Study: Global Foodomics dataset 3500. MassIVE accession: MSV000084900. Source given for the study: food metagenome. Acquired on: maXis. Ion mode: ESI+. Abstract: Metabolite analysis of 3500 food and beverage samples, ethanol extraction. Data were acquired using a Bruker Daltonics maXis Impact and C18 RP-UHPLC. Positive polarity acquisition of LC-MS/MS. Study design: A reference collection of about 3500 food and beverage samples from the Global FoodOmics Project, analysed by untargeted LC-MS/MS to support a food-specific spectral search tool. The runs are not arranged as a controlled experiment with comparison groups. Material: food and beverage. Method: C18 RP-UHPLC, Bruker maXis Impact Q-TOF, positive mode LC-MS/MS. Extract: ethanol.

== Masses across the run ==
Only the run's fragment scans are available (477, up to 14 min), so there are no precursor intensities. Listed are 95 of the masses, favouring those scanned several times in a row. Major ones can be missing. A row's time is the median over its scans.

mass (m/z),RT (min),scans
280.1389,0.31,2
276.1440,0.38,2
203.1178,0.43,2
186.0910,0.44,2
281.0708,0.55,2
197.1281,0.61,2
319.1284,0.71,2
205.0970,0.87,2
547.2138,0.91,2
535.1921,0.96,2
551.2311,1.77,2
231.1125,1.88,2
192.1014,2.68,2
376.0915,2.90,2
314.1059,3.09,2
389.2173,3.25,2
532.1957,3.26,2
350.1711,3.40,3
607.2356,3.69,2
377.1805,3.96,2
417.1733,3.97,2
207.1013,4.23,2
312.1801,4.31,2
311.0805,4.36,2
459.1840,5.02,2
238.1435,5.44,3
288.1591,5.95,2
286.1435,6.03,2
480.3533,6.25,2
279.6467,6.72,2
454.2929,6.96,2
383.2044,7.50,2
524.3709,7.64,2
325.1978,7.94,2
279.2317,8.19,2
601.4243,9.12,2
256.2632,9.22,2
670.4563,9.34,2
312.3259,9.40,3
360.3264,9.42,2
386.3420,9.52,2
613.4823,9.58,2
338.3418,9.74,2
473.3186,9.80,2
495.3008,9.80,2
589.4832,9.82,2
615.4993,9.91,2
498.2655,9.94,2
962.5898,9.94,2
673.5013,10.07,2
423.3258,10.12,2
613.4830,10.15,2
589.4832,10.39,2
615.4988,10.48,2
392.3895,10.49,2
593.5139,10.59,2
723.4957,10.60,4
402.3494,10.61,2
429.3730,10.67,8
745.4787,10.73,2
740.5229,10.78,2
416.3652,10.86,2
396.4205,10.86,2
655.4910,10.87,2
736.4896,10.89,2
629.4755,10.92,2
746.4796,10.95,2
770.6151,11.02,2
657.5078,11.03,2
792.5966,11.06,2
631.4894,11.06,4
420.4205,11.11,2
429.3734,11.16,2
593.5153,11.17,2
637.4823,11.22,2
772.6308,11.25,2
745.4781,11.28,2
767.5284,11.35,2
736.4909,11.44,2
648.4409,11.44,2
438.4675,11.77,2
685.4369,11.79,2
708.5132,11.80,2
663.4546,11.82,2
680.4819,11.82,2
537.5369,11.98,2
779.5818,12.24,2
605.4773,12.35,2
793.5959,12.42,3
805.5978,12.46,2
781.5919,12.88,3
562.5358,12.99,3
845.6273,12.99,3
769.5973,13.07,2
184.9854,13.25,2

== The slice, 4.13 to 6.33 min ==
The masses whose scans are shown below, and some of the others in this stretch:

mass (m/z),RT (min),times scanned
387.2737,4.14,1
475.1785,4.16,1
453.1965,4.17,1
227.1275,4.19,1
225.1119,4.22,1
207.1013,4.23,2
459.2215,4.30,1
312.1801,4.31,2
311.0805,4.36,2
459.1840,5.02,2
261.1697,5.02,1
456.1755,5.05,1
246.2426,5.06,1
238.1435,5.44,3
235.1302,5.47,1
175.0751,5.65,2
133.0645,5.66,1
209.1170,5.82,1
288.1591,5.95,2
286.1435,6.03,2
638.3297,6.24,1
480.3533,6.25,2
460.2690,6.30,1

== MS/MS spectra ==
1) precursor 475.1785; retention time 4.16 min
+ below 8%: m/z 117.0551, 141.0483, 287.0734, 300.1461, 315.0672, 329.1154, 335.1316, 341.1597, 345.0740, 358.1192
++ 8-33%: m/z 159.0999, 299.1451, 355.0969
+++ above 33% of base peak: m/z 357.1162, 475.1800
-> Precursor loses C6H8O6 to 299.1451. By mass alone: 117.0551 C5H9O3+. No formula scored well. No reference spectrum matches.

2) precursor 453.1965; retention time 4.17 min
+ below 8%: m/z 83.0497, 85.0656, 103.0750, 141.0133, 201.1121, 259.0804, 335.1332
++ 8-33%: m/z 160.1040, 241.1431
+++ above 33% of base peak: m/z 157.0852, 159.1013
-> Ion formula probably C19H33O12+.
Peak assignments:
  259.0804 C11H15O7+
  241.1431 C13H21O4+
  201.1121 C10H17O4+
  159.1013 C8H15O3+
  157.0852 C8H13O3+
  85.0656 C5H9O+
  83.0497 C5H7O+
Ranked candidates for C19H32O12 [M+H]+:
  CC(OC1OC(COC2OCC(O)(CO)C2O)C(O)C(O)C1O)C1CC(=O)OC1(C)C, p=15%
  none of these, p=85%

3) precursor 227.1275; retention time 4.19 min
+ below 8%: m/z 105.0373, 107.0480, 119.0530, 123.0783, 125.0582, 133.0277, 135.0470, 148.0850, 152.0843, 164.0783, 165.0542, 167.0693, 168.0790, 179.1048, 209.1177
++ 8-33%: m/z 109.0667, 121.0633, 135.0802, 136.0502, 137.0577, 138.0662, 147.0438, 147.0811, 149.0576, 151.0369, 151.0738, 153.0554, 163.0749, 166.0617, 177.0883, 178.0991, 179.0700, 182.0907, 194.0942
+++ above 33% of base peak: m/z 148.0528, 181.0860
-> Ion formula C12H19O4+; adduct and structure open. Another ion of the same compound would help confirm this.
Peak assignments:
  209.1177 C12H17O3+ (H2O lost)
  194.0942 C11H14O3+•
  181.0860 C10H13O3+ (C2H6O lost)
  179.0700 C10H11O3+
  178.0991 C11H14O2+•
  167.0693 C9H11O3+ (C3H8O lost)
  166.0617 C9H10O3+•
  165.0542 C9H9O3+
  163.0749 C10H11O2+
  147.0811 C10H11O+
  147.0438 C9H7O2+
  135.0802 C9H11O+ (C3H8O3 lost)
  107.0480 C7H7O+

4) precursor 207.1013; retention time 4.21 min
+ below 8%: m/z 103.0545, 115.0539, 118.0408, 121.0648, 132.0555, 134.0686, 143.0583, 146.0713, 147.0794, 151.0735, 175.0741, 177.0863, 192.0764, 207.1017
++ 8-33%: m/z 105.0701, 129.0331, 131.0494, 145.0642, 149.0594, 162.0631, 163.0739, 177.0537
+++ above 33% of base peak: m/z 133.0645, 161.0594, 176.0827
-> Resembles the [M+H-H2O]+ spectrum of 3,4,5-Trimethoxycinnamic acid (COc1cc(C=CC(=O)O)cc(OC)c1OC, m/z 221.0808); the precursor differs by +H2 -O. Ion formula C12H15O3+. The link is tentative.
Peak assignments:
  207.1017 C12H15O3+ (precursor)
  177.0537 C10H9O3+ (C2H6 lost)
  176.0827 C11H12O2+•
  175.0741 C11H11O2+ (CH4O lost)
  161.0594 C10H9O2+ (C2H6O lost)
  149.0594 C9H9O2+ (C3H6O lost)
  147.0794 C10H11O+ (C2H4O2 lost)
  145.0642 C10H9O+ (C2H6O2 lost)
  133.0645 C9H9O+ (C3H6O2 lost)
  131.0494 C9H7O+ (C3H8O2 lost)
  129.0331 C9H5O+
  121.0648 C8H9O+ (C4H6O2 lost)
  115.0539 C9H7+ (C3H8O3 lost)
  105.0701 C8H9+
  103.0545 C8H7+

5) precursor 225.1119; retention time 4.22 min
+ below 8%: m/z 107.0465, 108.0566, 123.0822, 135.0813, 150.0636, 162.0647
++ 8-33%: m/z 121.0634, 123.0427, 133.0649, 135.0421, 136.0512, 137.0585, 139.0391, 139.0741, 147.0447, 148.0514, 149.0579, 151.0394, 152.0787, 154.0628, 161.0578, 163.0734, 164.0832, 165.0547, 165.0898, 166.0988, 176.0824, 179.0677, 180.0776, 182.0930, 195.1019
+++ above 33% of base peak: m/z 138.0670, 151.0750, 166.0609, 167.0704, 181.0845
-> Ion C12H17O4+, likely [M+H]+ of C12H16O4; structure open.
Peak assignments:
  195.1019 C11H15O3+ (CH2O lost)
  182.0930 C10H14O3+•
  180.0776 C10H12O3+•
  176.0824 C11H12O2+•
  167.0704 C9H11O3+ (C3H6O lost)
  166.0988 C10H14O2+•
  165.0898 C10H13O2+ (C2H4O2 lost)
  165.0547 C9H9O3+ (C3H8O lost)
  154.0628 C8H10O3+•
  151.0750 C9H11O2+ (C3H6O2 lost)
  151.0394 C8H7O3+ (C4H10O lost)
  148.0514 C9H8O2+•
  147.0447 C9H7O2+
  139.0741 C8H11O2+ (C4H6O2 lost)
  139.0391 C7H7O3+ (C5H10O lost)
  138.0670 C8H10O2+•
  137.0585 C8H9O2+ (C4H8O2 lost)
  136.0512 C8H8O2+•
  133.0649 C9H9O+ (C3H8O3 lost)
Ranked candidates for C12H16O4 [M+H]+:
  3-(3,4,5-trimethoxyphenyl)propanal, COc1cc(CCC=O)cc(OC)c1OC, p=40%
  none of these, p=60%

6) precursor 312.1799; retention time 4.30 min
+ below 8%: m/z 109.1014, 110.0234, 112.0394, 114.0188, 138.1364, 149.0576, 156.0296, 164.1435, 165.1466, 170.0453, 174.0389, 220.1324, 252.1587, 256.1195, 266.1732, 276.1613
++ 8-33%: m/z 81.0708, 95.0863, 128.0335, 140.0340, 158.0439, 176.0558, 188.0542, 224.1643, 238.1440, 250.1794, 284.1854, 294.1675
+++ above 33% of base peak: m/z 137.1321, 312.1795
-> Ion C16H26NO5+, likely [M+H]+ of C16H25NO5; structure open.
Peak assignments:
  312.1795 C16H26NO5+ (precursor)
  284.1854 C15H26NO4+ (CO lost)
  252.1587 C14H22NO3+ (C2H4O2 lost)
  250.1794 C15H24NO2+ (CH2O3 lost)
  238.1440 C13H20NO3+ (C3H6O2 lost)
  224.1643 C13H22NO2+ (C3H4O3 lost)
  220.1324 C13H18NO2+ (C3H8O3 lost)
  188.0542 C7H10NO5+
  176.0558 C6H10NO5+
  174.0389 C6H8NO5+
  164.1435 C11H18N+
  158.0439 C6H8NO4+
  156.0296 C6H6NO4+
  140.0340 C6H6NO3+
  137.1321 C10H17+
  128.0335 C5H6NO3+
  114.0188 C4H4NO3+
  112.0394 C5H6NO2+
  110.0234 C5H4NO2+
  109.1014 C8H13+
  95.0863 C7H11+

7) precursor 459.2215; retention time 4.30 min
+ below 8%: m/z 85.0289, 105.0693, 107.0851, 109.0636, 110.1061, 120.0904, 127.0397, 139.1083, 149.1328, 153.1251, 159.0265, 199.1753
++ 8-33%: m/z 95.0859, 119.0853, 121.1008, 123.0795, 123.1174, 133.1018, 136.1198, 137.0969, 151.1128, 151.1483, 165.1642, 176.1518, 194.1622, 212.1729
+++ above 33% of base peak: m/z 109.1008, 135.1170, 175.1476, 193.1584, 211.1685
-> Tentatively CC1=CC(=O)CC(C)(C)C1CCC(C)OC1OC(COC(=O)CC(=O)O)C(O)C(O)C1O or a related isomer (C22H34O10, [M+H]+).
Peak assignments:
  211.1685 C13H23O2+
  193.1584 C13H21O+
  175.1476 C13H19+
  165.1642 C12H21+
  151.1483 C11H19+
  149.1328 C11H17+
  135.1170 C10H15+
  133.1018 C10H13+
  127.0397 C6H7O3+
  123.1174 C9H15+
  123.0795 C8H11O+
  121.1008 C9H13+
  119.0853 C9H11+
  109.1008 C8H13+
  109.0636 C7H9O+
  107.0851 C8H11+
  95.0859 C7H11+
  85.0289 C4H5O2+

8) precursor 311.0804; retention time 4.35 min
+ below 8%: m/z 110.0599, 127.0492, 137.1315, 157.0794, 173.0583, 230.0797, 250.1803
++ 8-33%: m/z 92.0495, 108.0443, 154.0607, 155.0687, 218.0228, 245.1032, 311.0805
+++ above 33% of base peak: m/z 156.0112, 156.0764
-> Likely Sulfadimethoxine, COc1cc(NS(=O)(=O)c2ccc(N)cc2)nc(OC)n1 (C12H14N4O4S, [M+H]+).
Peak assignments:
  311.0805 C12H15N4O4S+ (precursor)
  245.1032 C12H13N4O2+ (H2O2S lost)
  218.0228 C6H8N3O4S+ (C6H7N lost)
  156.0764 C6H10N3O2+
  156.0112 C6H6NO2S+
  154.0607 C6H8N3O2+
  127.0492 C5H7N2O2+
  108.0443 C6H6NO+
  92.0495 C6H6N+
Ranked candidates for C12H14N4O4S [M+H]+:
  Sulfadimethoxine, COc1cc(NS(=O)(=O)c2ccc(N)cc2)nc(OC)n1, p=79%
  sulphamoprine, COc1cc(OC)nc(NS(=O)(=O)c2ccc(N)cc2)n1, p=9%
  Sulfadoxine, COc1ncnc(NS(=O)(=O)c2ccc(N)cc2)c1OC, p=5%
  none of these, p=7%

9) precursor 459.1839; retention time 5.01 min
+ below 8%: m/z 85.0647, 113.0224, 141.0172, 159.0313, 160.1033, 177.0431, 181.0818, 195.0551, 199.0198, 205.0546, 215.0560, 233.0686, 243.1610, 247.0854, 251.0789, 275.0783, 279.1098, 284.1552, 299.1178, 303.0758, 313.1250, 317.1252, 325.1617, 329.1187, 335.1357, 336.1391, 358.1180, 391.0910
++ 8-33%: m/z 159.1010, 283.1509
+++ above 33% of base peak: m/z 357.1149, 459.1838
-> Ion C19H32NaO11+, likely [M+Na]+ of C19H32O11; structure open. This scan alone may not settle the call.
Peak assignments:
  459.1838 C19H32NaO11+ (precursor)
  357.1149 C14H22NaO9+
  329.1187 C13H22NaO8+
  325.1617 C15H26NaO6+
  313.1250 C13H22NaO7+
  283.1509 C13H24NaO5+
  159.1010 C8H15O3+
  141.0172 C6H5O4+
  85.0647 C5H9O+

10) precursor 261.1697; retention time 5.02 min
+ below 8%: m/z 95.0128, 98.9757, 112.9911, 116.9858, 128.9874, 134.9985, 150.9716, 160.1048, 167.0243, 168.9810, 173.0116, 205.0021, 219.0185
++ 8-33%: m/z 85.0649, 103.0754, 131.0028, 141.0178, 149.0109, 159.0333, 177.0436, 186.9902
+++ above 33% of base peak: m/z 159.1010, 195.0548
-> By mass alone: 103.0754 C5H11O2+, 85.0649 C5H9O+. No formula scored well. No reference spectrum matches.

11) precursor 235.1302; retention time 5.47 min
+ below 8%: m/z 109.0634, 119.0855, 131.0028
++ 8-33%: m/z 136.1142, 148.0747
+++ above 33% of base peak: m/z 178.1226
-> Ion formula C12H20NaO3+; adduct and structure open. Another ion of the same compound would help confirm this. Some main peaks are unassigned, so the spectrum may be mixed.

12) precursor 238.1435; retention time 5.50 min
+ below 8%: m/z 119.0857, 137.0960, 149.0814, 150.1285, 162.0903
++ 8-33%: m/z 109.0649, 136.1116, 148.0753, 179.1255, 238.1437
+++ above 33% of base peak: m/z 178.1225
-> Ion C13H20NO3+, likely [M+H]+ of C13H19NO3; structure open.
Peak assignments:
  238.1437 C13H20NO3+ (precursor)
  178.1225 C11H16NO+ (C2H4O2 lost)
  148.0753 C9H10NO+ (C4H10O2 lost)
  136.1116 C9H14N+
  109.0649 C7H9O+

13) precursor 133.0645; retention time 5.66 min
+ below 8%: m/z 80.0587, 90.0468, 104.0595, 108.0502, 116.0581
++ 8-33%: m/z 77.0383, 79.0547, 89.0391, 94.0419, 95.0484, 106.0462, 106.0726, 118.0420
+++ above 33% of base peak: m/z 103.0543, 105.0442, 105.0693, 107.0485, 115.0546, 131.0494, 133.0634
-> Ion formula C9H9O+; adduct and structure open.
Peak assignments:
  133.0634 C9H9O+ (precursor)
  115.0546 C9H7+ (H2O lost)
  107.0485 C7H7O+ (C2H2 lost)
  105.0693 C8H9+ (CO lost)
  103.0543 C8H7+ (CH2O lost)
  95.0484 C6H7O+ (C3H2 lost)
  94.0419 C6H6O+•
  89.0391 C7H5+ (C2H4O lost)
  79.0547 C6H7+ (C3H2O lost)
  77.0383 C6H5+ (C3H4O lost)

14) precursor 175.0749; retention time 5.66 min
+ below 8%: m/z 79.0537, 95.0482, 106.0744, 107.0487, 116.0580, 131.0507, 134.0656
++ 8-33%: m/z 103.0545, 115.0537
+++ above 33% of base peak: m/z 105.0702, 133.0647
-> Ion formula C11H11O2+; adduct and structure open.
Peak assignments:
  133.0647 C9H9O+ (C2H2O lost)
  115.0537 C9H7+ (C2H4O2 lost)
  107.0487 C7H7O+ (C4H4O lost)
  105.0702 C8H9+ (C3H2O2 lost)
  103.0545 C8H7+ (C3H4O2 lost)
  79.0537 C6H7+ (C5H4O2 lost)
Ranked candidates for C11H12O3 [M+H-H2O]+:
  [4-[(1S)-1-hydroxyprop-2-enyl]phenyl] acetate, C=CC(O)c1ccc(OC(C)=O)cc1, p=18%
  none of these, p=82%

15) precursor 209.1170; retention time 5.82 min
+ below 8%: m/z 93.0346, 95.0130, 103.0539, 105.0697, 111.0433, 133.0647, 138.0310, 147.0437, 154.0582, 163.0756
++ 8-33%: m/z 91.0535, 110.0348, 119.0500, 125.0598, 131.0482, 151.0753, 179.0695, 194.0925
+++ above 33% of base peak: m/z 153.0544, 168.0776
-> Ion formula C12H17O3+; adduct and structure open. Likely class: Phenol ethers.
Peak assignments:
  179.0695 C10H11O3+ (C2H6 lost)
  168.0776 C9H12O3+•
  163.0756 C10H11O2+ (C2H6O lost)
  153.0544 C8H9O3+ (C4H8 lost)
  151.0753 C9H11O2+ (C3H6O lost)
  147.0437 C9H7O2+
  133.0647 C9H9O+ (C3H8O2 lost)
  131.0482 C9H7O+
  125.0598 C7H9O2+ (C5H8O lost)
  111.0433 C6H7O2+ (C6H10O lost)
  103.0539 C8H7+
  91.0535 C7H7+

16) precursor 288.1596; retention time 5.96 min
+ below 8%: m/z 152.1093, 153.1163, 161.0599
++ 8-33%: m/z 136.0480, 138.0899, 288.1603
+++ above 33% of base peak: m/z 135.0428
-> Ion formula probably C17H22NO3+. This scan alone may not settle the call.

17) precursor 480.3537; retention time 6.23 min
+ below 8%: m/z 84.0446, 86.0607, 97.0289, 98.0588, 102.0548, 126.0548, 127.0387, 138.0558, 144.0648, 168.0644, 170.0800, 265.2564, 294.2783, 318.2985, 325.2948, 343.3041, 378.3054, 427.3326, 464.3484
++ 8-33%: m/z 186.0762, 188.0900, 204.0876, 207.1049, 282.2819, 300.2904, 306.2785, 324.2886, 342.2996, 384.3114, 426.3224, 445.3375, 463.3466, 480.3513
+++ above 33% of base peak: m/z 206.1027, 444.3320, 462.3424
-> Ion C24H50NO8+, likely [M+H]+ of C24H49NO8; structure open.
Peak assignments:
  480.3513 C24H50NO8+ (precursor)
  462.3424 C24H48NO7+ (H2O lost)
  444.3320 C24H46NO6+ (2 H2O lost)
  426.3224 C24H44NO5+ (3 H2O lost)
  384.3114 C22H42NO4+
  342.2996 C20H40NO3+
  318.2985 C18H40NO3+
  300.2904 C18H38NO2+
  206.1027 C8H16NO5+
  186.0762 C8H12NO4+
  170.0800 C8H12NO3+
  144.0648 C6H10NO3+
  127.0387 C6H7O3+
  126.0548 C6H8NO2+
  102.0548 C4H8NO2+
  97.0289 C5H5O2+
  86.0607 C4H8NO+
  84.0446 C4H6NO+

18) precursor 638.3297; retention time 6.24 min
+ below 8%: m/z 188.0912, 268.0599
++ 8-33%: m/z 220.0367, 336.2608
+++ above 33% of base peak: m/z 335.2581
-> Ion formula C29H53NO12P+; adduct and structure open. Likely class: Glycerophospholipids.
Peak assignments:
  335.2581 C21H35O3+
  220.0367 C7H11NO5P+
  188.0912 C8H14NO4+

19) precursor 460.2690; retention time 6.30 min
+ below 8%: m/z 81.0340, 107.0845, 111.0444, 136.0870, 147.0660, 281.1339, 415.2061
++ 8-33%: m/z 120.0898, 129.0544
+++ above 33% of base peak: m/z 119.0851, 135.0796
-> By mass alone: 129.0544 C6H9O3+, 119.0851 C9H11+, 111.0444 C6H7O2+. No formula scored well. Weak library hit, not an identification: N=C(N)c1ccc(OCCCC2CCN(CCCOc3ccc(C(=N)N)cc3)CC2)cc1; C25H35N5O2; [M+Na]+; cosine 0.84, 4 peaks.

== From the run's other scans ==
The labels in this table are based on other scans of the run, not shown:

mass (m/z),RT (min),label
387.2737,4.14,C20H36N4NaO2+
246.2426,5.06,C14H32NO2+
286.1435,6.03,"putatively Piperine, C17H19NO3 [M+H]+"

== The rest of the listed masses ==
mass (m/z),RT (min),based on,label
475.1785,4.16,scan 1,unknown
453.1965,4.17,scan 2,tentatively C19H33O12+
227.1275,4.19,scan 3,probably C12H19O4+
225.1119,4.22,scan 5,probably C12H16O4 [M+H]+
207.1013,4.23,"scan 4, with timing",probably [M+H-H2O]+ of the molecule that gives 225.1119 (C12H16O4)
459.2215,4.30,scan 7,"tentatively CC1=CC(=O)CC(C)(C)C1CCC(C)OC1OC(COC(=O)CC(=O)O)C(O)C(O)C1O or an isomer, C22H34O10 [M+H]+"
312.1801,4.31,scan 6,probably C16H25NO5 [M+H]+
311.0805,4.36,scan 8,"likely Sulfadimethoxine, C12H14N4O4S [M+H]+, often an added standard"
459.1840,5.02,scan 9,probably C19H32O11 [M+Na]+
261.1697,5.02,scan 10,unknown
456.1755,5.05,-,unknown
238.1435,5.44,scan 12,probably C13H19NO3 [M+H]+
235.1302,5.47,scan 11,probably C12H20NaO3+ (the spectrum may be mixed)
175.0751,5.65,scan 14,C11H11O2+
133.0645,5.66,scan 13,C9H9O+
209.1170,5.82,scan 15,C12H17O3+
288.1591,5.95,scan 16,tentatively C17H22NO3+
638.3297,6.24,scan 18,C29H53NO12P+
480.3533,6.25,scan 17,probably C24H49NO8 [M+H]+
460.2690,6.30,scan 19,unknown

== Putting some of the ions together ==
- At 4.22 min, 2 masses probably come from one molecule, C12H16O4: 225.1119 [M+H]+ and 207.1013 [M+H-H2O]+.